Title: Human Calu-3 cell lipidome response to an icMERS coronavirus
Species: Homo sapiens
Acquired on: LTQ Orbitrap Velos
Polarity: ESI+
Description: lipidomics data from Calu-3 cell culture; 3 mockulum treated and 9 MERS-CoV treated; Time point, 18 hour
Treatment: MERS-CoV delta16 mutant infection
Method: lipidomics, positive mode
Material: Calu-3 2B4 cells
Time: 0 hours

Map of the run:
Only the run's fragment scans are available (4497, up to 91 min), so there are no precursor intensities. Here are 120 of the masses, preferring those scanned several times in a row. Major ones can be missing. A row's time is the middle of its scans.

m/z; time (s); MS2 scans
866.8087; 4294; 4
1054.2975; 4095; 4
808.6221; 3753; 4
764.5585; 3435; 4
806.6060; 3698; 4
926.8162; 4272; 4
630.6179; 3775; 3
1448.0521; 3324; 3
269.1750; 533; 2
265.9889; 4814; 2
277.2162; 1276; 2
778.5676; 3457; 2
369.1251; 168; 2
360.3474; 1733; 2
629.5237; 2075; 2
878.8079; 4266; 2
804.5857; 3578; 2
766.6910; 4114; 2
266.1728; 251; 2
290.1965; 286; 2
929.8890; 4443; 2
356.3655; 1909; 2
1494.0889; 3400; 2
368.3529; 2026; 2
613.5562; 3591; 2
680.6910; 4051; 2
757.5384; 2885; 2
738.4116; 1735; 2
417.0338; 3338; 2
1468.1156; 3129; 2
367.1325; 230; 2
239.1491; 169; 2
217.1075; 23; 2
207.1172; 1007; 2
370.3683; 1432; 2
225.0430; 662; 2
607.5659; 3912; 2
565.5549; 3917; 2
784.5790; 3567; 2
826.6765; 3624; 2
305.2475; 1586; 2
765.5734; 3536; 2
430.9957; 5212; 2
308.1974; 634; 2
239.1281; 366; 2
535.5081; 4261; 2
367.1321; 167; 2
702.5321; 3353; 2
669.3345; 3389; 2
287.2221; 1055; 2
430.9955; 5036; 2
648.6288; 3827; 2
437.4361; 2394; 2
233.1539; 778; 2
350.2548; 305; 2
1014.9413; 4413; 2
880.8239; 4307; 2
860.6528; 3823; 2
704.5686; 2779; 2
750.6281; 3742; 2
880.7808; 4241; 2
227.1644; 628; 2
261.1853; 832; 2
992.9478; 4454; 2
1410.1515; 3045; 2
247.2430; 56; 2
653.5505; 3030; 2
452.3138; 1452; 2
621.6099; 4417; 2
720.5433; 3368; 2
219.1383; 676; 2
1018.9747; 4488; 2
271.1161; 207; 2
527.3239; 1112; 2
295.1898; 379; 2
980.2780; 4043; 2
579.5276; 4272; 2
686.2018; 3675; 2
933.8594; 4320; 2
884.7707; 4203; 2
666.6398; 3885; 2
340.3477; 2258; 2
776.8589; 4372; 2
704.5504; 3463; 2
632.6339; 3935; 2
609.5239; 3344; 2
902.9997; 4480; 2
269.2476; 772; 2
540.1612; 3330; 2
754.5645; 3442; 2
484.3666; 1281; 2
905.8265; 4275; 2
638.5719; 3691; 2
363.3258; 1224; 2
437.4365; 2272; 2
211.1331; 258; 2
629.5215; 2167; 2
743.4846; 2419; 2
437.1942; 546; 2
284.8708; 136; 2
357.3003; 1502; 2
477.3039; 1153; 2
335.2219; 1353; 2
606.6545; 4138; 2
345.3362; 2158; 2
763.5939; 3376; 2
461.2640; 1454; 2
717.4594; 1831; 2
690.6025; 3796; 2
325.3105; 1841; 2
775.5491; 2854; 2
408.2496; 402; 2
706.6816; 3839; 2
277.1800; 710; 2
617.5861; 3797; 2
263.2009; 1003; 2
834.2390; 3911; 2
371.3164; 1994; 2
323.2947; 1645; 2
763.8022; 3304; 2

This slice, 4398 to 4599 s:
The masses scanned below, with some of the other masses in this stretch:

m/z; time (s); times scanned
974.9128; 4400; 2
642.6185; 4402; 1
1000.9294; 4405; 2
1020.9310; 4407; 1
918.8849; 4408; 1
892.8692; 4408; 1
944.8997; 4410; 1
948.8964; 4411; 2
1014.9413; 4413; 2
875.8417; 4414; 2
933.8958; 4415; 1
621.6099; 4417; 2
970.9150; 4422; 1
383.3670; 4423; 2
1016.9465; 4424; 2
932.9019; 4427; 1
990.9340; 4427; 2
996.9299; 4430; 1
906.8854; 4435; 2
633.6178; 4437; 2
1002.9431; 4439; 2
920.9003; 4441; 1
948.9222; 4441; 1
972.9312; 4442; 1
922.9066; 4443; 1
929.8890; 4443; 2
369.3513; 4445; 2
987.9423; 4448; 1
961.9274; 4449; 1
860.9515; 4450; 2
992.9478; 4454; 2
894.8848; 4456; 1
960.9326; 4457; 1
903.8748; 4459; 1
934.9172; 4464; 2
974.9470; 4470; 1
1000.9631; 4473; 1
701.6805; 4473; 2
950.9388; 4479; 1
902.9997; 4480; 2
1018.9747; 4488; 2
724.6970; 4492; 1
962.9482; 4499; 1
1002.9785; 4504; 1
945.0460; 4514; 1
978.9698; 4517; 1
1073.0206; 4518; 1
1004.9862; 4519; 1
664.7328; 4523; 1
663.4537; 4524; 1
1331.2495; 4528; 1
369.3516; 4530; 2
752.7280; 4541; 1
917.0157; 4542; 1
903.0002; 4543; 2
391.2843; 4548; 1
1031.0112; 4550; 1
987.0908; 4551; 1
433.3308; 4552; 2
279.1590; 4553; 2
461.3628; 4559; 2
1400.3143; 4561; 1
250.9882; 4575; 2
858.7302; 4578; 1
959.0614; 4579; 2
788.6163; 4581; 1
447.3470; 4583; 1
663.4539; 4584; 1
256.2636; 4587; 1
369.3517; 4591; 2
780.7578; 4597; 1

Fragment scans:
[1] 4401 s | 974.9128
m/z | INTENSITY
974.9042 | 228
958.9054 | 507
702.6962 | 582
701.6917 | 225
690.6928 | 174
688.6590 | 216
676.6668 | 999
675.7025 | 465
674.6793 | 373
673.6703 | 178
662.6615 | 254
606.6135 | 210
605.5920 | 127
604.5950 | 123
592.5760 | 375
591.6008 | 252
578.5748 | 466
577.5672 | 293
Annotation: Best ion formula, uncertain: C62H120NO6+.

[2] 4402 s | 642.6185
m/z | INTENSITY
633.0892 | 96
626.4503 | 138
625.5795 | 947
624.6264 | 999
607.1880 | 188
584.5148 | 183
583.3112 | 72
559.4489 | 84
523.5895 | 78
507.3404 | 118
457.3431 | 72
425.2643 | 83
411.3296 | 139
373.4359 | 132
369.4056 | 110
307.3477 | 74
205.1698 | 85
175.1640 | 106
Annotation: Best ion formula, uncertain: C43H80NO2+.

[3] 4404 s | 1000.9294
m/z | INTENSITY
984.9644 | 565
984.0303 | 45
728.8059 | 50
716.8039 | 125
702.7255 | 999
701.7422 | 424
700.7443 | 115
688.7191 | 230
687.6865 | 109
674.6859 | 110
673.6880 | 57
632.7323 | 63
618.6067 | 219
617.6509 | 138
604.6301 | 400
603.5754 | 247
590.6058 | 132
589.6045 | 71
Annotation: Best ion formula, uncertain: C64H122NO6+. This scan alone may not settle the call.

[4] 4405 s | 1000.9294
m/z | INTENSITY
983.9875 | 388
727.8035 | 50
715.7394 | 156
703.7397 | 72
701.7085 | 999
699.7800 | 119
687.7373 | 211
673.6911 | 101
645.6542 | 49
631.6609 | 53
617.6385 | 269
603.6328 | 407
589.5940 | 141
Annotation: Best ion formula, uncertain: C64H122NO6+.

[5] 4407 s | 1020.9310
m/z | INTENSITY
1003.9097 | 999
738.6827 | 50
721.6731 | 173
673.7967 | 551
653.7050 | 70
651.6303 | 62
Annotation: Best ion formula, uncertain: C67H122NO5+.
Fragment ions:
- 1003.9097 C67H119O5+ loss of NH3
- 721.6731 C46H89O5+
- 651.6303 C42H83O4+

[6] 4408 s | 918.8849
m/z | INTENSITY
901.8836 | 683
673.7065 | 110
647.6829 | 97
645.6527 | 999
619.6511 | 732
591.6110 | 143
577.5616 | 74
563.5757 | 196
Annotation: Likely formula C59H115NO5 ([M+H]+, ion C59H116NO5+). (p = 0.71).
Fragment ions:
- 645.6527 C44H85O2+
- 563.5757 C38H75O2+

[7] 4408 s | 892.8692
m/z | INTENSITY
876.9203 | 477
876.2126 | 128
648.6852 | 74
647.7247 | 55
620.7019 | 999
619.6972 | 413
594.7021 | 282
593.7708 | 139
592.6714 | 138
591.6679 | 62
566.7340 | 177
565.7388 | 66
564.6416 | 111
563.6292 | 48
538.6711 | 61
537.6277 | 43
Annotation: Best ion formula, uncertain: C57H114NO5+. This scan alone may not settle the call.

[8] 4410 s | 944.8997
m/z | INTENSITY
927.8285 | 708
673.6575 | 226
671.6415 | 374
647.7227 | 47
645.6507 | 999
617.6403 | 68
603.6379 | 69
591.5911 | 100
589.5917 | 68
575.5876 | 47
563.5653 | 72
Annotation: Best ion formula, uncertain: C61H118NO5+. This scan alone may not settle the call.

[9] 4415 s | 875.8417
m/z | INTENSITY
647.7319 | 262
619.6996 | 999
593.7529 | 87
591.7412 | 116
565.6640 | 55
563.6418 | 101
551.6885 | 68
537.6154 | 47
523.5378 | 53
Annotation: The ion is C57H111O5+. This scan alone may not settle the call.

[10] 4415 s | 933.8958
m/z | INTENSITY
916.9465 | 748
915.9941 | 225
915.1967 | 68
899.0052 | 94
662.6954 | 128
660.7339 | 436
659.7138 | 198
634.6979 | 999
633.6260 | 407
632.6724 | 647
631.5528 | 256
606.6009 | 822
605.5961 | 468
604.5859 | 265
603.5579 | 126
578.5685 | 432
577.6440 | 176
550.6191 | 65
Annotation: Best ion formula, uncertain: C59H117N2O5+. This scan alone may not settle the call.

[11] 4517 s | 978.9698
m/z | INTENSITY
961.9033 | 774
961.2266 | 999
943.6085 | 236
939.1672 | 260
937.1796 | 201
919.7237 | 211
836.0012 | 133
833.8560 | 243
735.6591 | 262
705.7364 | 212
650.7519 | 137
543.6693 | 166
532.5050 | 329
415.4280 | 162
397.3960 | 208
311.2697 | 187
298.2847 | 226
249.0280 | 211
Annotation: Best ion formula, uncertain: C63H126NO5+. What was isolated is the M+2 isotope of that ion.

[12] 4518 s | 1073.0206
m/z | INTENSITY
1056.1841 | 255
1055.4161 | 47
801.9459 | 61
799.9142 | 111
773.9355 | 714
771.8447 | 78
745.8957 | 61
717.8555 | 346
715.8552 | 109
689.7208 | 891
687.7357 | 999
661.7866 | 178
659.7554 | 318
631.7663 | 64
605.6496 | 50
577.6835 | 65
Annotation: Best ion formula, uncertain: C69H134NO6+.

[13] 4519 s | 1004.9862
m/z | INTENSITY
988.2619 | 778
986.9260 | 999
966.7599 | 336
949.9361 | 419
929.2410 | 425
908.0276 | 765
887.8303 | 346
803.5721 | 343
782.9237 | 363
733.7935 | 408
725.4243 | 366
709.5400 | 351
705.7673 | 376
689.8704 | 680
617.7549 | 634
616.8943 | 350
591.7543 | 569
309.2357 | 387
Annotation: Best ion formula, uncertain: C65H128NO5+. What was isolated is the M+2 isotope of that ion.

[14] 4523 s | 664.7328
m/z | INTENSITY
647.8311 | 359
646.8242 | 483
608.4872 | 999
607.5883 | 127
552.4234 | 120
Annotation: Reads as inorganic or metal-containing ion. This scan alone may not settle the call. (p = 0.78)

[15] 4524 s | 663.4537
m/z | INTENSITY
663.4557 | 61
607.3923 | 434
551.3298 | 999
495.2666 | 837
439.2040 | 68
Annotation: [M+H]+ of C42H63O4P; best candidate, uncertain: Tris(2,4-di-tert-butylphenyl)phosphate, CC(C)(C)c1ccc(OP(=O)(Oc2ccc(C(C)(C)C)cc2C(C)(C)C)Oc2ccc(C(C)(C)C)cc2C(C)(C)C)c(C(C)(C)C)c1. (p = 0.54). Likely class: Organic phosphoric acids and derivatives.
Fragment ions:
- 663.4557 C42H64O4P+ (precursor)
- 607.3923 C38H56O4P+ loss of C4H8
- 551.3298 C34H48O4P+
- 495.2666 C30H40O4P+
- 439.2040 C26H32O4P+
Ranked candidates for C42H63O4P [M+H]+:
- Tris(2,4-di-tert-butylphenyl)phosphate, CC(C)(C)c1ccc(OP(=O)(Oc2ccc(C(C)(C)C)cc2C(C)(C)C)Oc2ccc(C(C)(C)C)cc2C(C)(C)C)c(C(C)(C)C)c1 (54%)
- tris(3,5-ditert-butylphenyl) phosphate, CC(C)(C)c1cc(OP(=O)(Oc2cc(C(C)(C)C)cc(C(C)(C)C)c2)Oc2cc(C(C)(C)C)cc(C(C)(C)C)c2)cc(C(C)(C)C)c1 (4%)
- none of these (42%)

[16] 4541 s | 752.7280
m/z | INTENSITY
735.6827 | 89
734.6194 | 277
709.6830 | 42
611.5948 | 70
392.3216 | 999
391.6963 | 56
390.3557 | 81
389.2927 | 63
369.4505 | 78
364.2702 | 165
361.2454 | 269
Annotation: Best ion formula, uncertain: C51H94NO2+. Much of the strong signal is not assigned to this ion.

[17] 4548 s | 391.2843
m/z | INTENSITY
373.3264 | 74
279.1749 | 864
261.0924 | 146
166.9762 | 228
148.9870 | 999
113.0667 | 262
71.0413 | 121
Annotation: Best ion formula, uncertain: C24H39O4+. This scan alone may not settle the call. Much of the strong signal is not assigned to this ion.

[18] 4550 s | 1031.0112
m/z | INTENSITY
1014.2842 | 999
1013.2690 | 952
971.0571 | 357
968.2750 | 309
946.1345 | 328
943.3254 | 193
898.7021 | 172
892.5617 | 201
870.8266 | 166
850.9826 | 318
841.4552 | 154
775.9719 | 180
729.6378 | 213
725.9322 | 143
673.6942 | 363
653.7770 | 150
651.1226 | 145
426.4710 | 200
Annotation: Best ion formula, uncertain: C67H132NO5+. This scan alone may not settle the call.

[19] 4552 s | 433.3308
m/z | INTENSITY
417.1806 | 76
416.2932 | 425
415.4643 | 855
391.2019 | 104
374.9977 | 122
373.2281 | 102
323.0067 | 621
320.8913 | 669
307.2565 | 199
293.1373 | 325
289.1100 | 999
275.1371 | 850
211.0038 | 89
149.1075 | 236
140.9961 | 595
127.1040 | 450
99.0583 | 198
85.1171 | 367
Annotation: Best ion formula, uncertain: C27H45O4+. This scan alone may not settle the call. Much of the strong signal is not assigned to this ion.

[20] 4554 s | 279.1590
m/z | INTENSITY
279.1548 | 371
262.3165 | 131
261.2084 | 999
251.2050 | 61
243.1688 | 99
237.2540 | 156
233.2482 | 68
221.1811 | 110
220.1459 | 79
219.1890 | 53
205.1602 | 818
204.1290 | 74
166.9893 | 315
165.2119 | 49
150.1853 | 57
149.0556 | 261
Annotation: The ion is C16H23O4+. This scan alone may not settle the call. Much of the strong signal is not assigned to this ion.

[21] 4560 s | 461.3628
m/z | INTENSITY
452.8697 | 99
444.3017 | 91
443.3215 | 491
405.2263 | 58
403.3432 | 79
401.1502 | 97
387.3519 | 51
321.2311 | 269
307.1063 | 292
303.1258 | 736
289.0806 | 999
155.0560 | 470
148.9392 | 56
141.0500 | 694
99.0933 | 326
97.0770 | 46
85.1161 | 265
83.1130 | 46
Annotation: Best ion formula, uncertain: C29H49O4+. This scan alone may not settle the call. Much of the strong signal is not assigned to this ion.

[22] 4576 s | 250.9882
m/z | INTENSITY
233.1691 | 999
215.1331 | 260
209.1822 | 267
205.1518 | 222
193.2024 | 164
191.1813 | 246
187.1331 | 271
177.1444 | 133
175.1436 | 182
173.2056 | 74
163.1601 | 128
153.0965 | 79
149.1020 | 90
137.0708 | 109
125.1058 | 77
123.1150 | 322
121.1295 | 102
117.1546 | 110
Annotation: Reads as inorganic or metal-containing ion. This scan alone may not settle the call. (p = 0.78)

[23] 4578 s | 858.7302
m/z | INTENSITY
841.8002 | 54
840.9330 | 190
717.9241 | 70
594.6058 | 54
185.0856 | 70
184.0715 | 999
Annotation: Best ion formula, uncertain: C50H101NO7P+.

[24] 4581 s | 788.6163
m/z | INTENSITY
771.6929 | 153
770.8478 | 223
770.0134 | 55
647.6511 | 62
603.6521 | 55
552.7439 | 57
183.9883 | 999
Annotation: Best ion formula, uncertain: C44H87NO8P+.

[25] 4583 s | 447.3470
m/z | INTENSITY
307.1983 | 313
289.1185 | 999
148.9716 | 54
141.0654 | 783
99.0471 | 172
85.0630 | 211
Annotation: Best ion formula, uncertain: C28H47O4+. This scan alone may not settle the call. Much of the strong signal is not assigned to this ion.

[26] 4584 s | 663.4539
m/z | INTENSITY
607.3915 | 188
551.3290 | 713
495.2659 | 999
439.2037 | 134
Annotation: [M+H]+ of C42H63O4P; best candidate, uncertain: Tris(2,4-di-tert-butylphenyl)phosphate, CC(C)(C)c1ccc(OP(=O)(Oc2ccc(C(C)(C)C)cc2C(C)(C)C)Oc2ccc(C(C)(C)C)cc2C(C)(C)C)c(C(C)(C)C)c1. (p = 0.54). Likely class: Organic phosphoric acids and derivatives.
Fragment ions:
- 607.3915 C38H56O4P+ loss of C4H8
- 551.3290 C34H48O4P+
- 495.2659 C30H40O4P+
- 439.2037 C26H32O4P+
Ranked candidates for C42H63O4P [M+H]+:
- Tris(2,4-di-tert-butylphenyl)phosphate, CC(C)(C)c1ccc(OP(=O)(Oc2ccc(C(C)(C)C)cc2C(C)(C)C)Oc2ccc(C(C)(C)C)cc2C(C)(C)C)c(C(C)(C)C)c1 (54%)
- tris(3,5-ditert-butylphenyl) phosphate, CC(C)(C)c1cc(OP(=O)(Oc2cc(C(C)(C)C)cc(C(C)(C)C)c2)Oc2cc(C(C)(C)C)cc(C(C)(C)C)c2)cc(C(C)(C)C)c1 (4%)
- none of these (42%)

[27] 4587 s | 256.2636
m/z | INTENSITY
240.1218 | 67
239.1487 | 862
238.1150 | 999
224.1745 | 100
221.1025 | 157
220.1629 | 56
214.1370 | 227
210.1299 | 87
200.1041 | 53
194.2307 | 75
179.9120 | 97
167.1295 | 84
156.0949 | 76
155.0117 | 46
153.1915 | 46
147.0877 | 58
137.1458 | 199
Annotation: Best ion formula, uncertain: C16H34NO+. Much of the strong signal is not assigned to this ion.

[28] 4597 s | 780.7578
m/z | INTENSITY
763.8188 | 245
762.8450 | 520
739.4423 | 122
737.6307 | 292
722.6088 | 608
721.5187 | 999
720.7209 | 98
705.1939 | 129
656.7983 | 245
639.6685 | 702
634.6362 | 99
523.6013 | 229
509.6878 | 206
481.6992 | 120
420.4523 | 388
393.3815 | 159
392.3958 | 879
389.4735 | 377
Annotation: Best ion formula, uncertain: C53H98NO2+. This scan alone may not settle the call. Much of the strong signal is not assigned to this ion.

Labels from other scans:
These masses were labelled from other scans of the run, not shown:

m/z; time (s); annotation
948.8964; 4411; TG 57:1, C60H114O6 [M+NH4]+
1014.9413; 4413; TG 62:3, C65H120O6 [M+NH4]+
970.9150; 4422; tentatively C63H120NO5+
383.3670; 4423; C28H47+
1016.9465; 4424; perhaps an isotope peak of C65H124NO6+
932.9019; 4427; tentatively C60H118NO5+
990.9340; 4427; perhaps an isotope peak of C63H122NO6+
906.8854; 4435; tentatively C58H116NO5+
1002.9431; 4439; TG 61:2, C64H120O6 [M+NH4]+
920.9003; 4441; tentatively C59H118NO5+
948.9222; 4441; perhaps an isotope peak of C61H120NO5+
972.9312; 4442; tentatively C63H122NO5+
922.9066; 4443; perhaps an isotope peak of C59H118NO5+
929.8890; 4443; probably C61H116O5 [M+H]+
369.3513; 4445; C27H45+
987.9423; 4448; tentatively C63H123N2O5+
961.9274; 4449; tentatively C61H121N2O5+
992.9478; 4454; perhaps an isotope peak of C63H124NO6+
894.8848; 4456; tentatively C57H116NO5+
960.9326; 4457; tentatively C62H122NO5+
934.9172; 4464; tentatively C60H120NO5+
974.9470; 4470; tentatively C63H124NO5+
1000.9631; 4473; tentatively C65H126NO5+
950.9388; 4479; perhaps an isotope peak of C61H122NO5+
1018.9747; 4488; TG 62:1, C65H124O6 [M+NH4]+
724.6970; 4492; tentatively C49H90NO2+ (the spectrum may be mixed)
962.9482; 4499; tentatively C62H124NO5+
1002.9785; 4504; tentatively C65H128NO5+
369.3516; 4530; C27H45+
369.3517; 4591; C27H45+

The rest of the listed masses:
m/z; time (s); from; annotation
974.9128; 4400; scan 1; tentatively C62H120NO6+
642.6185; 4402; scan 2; tentatively C43H80NO2+
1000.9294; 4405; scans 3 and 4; tentatively C64H122NO6+
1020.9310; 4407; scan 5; tentatively C67H122NO5+
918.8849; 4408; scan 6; probably C59H115NO5 [M+H]+
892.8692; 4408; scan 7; tentatively C57H114NO5+
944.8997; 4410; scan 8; tentatively C61H118NO5+
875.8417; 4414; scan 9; probably C57H111O5+
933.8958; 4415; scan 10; tentatively C59H117N2O5+
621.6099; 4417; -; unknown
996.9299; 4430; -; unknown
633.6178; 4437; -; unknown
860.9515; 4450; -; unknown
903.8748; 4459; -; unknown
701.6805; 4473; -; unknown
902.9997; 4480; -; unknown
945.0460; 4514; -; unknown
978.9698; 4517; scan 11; perhaps an isotope peak of C63H126NO5+
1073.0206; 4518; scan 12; tentatively C69H134NO6+
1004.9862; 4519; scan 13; perhaps an isotope peak of C65H128NO5+
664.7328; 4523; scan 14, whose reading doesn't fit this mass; unknown
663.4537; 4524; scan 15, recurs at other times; tentatively Tris(2,4-di-tert-butylphenyl)phosphate, C42H63O4P [M+H]+, usually a lab contaminant (perhaps background, or a peak's tail)
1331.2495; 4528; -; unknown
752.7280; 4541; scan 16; tentatively C51H94NO2+ (the spectrum may be mixed)
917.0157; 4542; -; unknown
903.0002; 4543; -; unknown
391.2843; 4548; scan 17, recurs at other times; tentatively C24H39O4+ (the spectrum may be mixed) (perhaps background, or a peak's tail)
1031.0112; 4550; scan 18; tentatively C67H132NO5+
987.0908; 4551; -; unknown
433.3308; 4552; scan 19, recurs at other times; tentatively C27H45O4+ (the spectrum may be mixed) (perhaps background, or a peak's tail)
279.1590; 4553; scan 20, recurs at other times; probably C16H23O4+ (the spectrum may be mixed) (perhaps background, or a peak's tail)
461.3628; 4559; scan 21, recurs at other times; tentatively C29H49O4+ (the spectrum may be mixed) (perhaps background, or a peak's tail)
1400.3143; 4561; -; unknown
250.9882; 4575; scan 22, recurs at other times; probably an inorganic or metal-containing ion (perhaps background, or a peak's tail)
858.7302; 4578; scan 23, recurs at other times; tentatively C50H101NO7P+ (perhaps background, or a peak's tail)
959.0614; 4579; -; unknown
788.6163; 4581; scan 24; tentatively C44H87NO8P+
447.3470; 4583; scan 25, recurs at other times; tentatively C28H47O4+ (the spectrum may be mixed) (perhaps background, or a peak's tail)
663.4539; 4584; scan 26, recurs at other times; tentatively Tris(2,4-di-tert-butylphenyl)phosphate, C42H63O4P [M+H]+, usually a lab contaminant (perhaps background, or a peak's tail)
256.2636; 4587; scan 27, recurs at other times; tentatively C16H34NO+ (the spectrum may be mixed) (perhaps background, or a peak's tail)
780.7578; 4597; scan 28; tentatively C53H98NO2+ (the spectrum may be mixed)